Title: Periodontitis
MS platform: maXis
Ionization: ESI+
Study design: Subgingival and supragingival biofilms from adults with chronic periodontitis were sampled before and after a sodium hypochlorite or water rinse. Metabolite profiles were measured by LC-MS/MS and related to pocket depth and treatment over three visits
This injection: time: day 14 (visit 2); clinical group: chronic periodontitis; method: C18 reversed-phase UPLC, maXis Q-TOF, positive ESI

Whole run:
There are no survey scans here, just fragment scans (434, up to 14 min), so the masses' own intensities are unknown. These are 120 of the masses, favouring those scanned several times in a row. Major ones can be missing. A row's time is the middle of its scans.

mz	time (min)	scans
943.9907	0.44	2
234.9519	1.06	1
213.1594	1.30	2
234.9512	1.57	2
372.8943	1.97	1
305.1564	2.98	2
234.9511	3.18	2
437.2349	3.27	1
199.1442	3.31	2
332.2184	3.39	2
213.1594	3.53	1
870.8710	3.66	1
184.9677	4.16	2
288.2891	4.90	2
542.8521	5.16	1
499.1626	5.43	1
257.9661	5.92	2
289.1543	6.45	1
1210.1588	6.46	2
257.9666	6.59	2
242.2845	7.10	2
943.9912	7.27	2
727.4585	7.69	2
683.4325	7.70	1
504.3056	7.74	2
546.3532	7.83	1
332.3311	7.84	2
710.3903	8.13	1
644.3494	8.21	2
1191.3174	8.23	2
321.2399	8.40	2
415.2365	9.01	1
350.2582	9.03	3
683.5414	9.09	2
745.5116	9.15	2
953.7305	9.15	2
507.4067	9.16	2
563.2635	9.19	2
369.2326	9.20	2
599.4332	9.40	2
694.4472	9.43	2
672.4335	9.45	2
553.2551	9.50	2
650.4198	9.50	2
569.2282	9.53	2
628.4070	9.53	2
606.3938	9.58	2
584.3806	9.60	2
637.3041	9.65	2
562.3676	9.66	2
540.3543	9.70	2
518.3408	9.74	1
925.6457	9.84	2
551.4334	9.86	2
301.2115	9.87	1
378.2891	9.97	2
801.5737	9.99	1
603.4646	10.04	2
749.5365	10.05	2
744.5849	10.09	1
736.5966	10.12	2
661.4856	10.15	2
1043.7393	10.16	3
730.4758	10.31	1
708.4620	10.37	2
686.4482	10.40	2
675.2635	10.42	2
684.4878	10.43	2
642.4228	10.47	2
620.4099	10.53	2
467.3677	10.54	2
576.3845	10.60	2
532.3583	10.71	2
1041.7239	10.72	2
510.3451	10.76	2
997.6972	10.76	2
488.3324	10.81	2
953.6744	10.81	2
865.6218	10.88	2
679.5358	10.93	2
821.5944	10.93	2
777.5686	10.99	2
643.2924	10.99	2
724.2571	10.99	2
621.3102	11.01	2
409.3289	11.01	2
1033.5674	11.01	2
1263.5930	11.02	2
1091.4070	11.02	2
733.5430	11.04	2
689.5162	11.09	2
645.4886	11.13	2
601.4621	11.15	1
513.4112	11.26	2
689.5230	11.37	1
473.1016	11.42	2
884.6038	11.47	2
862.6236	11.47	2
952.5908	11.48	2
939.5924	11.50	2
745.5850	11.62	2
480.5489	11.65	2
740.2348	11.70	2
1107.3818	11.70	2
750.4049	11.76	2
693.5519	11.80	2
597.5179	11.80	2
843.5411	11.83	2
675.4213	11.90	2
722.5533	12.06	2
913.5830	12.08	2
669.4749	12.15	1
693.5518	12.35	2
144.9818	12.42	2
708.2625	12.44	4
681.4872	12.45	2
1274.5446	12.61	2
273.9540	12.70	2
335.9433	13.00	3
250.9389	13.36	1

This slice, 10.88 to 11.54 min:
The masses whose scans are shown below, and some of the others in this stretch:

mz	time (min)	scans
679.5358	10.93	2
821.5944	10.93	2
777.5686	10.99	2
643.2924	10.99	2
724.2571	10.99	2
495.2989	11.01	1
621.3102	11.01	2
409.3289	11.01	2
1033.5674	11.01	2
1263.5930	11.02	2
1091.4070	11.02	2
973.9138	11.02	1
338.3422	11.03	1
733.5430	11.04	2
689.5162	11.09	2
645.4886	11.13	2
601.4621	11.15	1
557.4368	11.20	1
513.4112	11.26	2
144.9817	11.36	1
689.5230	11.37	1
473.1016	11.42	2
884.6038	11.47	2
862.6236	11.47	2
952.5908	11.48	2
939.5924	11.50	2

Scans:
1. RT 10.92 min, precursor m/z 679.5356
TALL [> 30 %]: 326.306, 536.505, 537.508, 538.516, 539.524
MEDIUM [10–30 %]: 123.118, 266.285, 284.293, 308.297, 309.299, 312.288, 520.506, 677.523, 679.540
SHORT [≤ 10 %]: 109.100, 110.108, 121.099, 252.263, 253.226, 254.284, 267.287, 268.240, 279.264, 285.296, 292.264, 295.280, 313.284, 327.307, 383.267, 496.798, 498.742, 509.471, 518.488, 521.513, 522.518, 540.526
Lipid PE-Cer 34:0;O3 (C36H75N2O7P, [M+H]+); chains and positions are not fixed.
Fragment ions:
109.100: C8H13+
121.099: C4H13N2O2+
123.118: C9H15+
253.226: C15H29N2O+
254.284: C17H36N+
266.285: C18H36N+
284.293: C18H38NO+
292.264: C19H34NO+
308.297: C20H38NO+
312.288: C19H38NO2+
313.284: C18H37N2O2+
326.306: C20H40NO2+
383.267: C17H40N2O5P+
509.471: C31H61N2O3+
536.505: C34H66NO3+
679.540: C36H76N2O7P+ (precursor)

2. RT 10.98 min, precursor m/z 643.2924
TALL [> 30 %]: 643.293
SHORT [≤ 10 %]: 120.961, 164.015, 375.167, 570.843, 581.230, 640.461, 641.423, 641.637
Composition C33H50NaO7P2+; not identified further. Another ion of the same compound would help confirm this.

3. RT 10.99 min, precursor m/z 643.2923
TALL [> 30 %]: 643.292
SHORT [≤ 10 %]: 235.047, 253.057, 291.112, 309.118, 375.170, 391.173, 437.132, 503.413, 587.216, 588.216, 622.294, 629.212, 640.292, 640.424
C33H50NaO7P2+; most likely C33H50O7P2 as [M+Na]+. No structure assigned. Another ion of the same compound would help confirm this.
Fragment ions:
437.132: C21H27O6P2+
643.292: C33H50NaO7P2+ (precursor)

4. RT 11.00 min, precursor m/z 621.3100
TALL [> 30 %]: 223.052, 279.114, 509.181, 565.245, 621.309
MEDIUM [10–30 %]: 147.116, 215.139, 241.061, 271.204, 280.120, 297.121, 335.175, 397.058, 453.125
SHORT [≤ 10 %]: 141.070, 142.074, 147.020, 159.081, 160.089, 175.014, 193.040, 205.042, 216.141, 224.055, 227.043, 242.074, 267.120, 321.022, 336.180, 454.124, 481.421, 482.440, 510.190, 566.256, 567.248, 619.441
Comes out with scan 3, and together they fit one molecule, C33H50O7P2, as [M+Na]+ there and [M+H]+ here. That would make the ion C33H51O7P2+.
Candidates for C33H50O7P2 [M+H]+, with the chance of each:
CC(C)(C)c1ccc(OP2OCC3(CO2)COP(=O)(Oc2ccc(C(C)(C)C)cc2C(C)(C)C)OC3)c(C(C)(C)C)c1: 0.11
something else: 0.89
Fragment ions:
141.070: C11H9+
147.020: C5H8O3P+
147.116: C11H15+
159.081: C11H11O+
175.014: C6H8O4P+
241.061: C11H14O4P+
267.120: C21H15+
271.204: C19H27O+
397.058: C17H19O7P2+
453.125: C21H27O7P2+
509.181: C25H35O7P2+
565.245: C29H43O7P2+
621.309: C33H51O7P2+ (precursor)

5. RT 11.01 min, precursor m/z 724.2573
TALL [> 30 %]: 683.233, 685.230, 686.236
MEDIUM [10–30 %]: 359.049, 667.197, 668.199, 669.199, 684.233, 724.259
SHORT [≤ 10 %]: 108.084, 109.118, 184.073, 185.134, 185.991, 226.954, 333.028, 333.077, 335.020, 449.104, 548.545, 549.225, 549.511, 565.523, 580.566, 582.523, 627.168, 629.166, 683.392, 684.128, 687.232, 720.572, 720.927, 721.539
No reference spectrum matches. Tentative formulas, best first: C35H43NNaO14+ 0.09. Mass differences fit C4H8 to 668.199.

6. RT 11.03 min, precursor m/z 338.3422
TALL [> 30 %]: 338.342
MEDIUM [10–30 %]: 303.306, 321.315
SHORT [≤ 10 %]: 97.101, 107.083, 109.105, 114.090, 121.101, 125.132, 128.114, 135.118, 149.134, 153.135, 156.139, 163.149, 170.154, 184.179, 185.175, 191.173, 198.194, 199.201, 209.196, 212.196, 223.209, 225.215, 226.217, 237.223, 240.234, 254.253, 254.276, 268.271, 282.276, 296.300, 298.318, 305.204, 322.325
Probably FA 22:1 amide, C22H43NO, as [M+H]+.
Fragment ions:
97.101: C7H13+
114.090: C6H12NO+
121.101: C9H13+
125.132: C9H17+
135.118: C10H15+
149.134: C11H17+
156.139: C9H18NO+
163.149: C12H19+
170.154: C10H20NO+
226.217: C14H28NO+
237.223: C16H29O+
240.234: C15H30NO+
303.306: C22H39+
321.315: C22H41O+
338.342: C22H44NO+ (precursor)

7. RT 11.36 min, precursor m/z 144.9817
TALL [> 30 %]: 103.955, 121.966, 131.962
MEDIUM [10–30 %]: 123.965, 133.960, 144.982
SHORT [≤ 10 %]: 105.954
Reads as inorganic or metal-containing ion.

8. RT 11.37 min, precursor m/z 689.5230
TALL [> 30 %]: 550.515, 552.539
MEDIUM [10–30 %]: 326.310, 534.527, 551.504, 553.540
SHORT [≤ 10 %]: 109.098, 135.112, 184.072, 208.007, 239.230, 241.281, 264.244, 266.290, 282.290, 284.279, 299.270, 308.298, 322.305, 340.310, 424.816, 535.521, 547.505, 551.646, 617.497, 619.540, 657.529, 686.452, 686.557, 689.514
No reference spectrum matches. Tentative formulas, best first: C37H74N2O7P+ 0.09.

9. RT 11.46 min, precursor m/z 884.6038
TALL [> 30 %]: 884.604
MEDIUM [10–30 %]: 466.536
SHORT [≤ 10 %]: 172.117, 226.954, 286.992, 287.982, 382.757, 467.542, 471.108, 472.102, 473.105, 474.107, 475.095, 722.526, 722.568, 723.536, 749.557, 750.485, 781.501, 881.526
Tentative composition C46H87NNaO13+. A better scan would help confirm this.

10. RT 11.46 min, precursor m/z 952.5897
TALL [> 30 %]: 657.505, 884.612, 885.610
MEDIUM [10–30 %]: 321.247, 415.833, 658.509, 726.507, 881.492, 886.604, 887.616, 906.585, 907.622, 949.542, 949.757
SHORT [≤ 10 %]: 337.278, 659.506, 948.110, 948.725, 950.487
Tentative composition C51H87NO13P+.

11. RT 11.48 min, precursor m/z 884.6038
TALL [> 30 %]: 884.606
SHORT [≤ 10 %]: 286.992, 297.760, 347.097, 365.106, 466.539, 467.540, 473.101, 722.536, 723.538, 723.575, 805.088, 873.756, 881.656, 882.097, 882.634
Tentative composition C46H87NNaO13+. A better scan would help confirm this.

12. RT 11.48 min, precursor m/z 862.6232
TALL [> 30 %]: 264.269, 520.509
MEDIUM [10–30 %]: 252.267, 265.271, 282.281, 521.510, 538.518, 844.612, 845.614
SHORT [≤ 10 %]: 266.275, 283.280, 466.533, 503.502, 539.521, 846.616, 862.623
Lipid Hex2Cer 18:1;O2/16:0 (C46H87NO13, [M+H]+), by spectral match. (dihexosylceramide).
Fragment ions:
252.267: C17H34N+
264.269: C18H34N+
282.281: C18H36NO+
520.509: C34H66NO2+
538.518: C34H68NO3+
844.612: C46H86NO12+
862.623: C46H88NO13+ (precursor)

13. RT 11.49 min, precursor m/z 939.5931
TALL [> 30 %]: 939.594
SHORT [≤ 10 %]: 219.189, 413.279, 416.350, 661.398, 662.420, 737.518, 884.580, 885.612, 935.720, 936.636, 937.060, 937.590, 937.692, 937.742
Tentative composition C56H84NaO10+. A better scan would help confirm this.

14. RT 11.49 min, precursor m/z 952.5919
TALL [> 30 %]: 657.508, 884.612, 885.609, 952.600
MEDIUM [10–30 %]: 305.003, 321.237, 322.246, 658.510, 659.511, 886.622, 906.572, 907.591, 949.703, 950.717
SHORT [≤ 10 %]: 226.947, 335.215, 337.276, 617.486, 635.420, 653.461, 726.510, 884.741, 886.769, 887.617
Tentative composition C51H87NO13P+.

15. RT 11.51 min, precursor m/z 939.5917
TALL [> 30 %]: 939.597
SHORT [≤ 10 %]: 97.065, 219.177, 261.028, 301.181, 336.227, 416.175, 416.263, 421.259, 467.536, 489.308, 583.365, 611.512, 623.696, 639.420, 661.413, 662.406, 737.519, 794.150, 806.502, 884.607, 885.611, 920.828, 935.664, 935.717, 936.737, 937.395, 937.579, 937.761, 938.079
Tentative composition C56H84NaO10+. A better scan would help confirm this.

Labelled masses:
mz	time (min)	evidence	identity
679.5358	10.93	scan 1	PE-Cer 34:0;O3, C36H75N2O7P [M+H]+
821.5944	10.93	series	probably an ethoxylated polymer, one of a series with steps of C2H4O
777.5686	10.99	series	probably an ethoxylated polymer, one of a series with steps of C2H4O
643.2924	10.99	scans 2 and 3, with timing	probably [M+Na]+ of the molecule that gives 621.3102 (C33H50O7P2)
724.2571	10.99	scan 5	no label
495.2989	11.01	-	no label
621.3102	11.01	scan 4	probably C33H50O7P2 [M+H]+
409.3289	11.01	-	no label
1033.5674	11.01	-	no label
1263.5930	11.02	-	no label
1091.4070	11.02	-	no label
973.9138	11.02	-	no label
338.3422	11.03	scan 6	likely FA 22:1 amide, C22H43NO [M+H]+, usually a lab contaminant
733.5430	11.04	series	probably an ethoxylated polymer, one of a series with steps of C2H4O
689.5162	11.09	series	probably an ethoxylated polymer, one of a series with steps of C2H4O
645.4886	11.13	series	probably an ethoxylated polymer, one of a series with steps of C2H4O
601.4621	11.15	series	probably an ethoxylated polymer, one of a series with steps of C2H4O
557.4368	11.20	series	probably an ethoxylated polymer, one of a series with steps of C2H4O
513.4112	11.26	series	probably an ethoxylated polymer, one of a series with steps of C2H4O
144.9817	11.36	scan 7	probably an inorganic or metal-containing ion
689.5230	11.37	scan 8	no label
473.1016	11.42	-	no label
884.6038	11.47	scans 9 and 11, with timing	probably [M+Na]+ of the molecule that gives 862.6236 (putatively Hex2Cer 18:1;O2/16:0)
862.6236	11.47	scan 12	putatively Hex2Cer 18:1;O2/16:0, C46H87NO13 [M+H]+
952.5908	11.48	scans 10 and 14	tentatively C51H87NO13P+
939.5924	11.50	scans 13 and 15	tentatively C56H84NaO10+

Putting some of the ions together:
- At 11.01 min, 2 masses probably come from one molecule, C33H50O7P2: 621.3102 [M+H]+ and 643.2924 [M+Na]+.
- At 11.47 min, 2 masses probably come from one molecule, putatively Hex2Cer 18:1;O2/16:0 (C46H87NO13): 862.6236 [M+H]+ and 884.6038 [M+Na]+.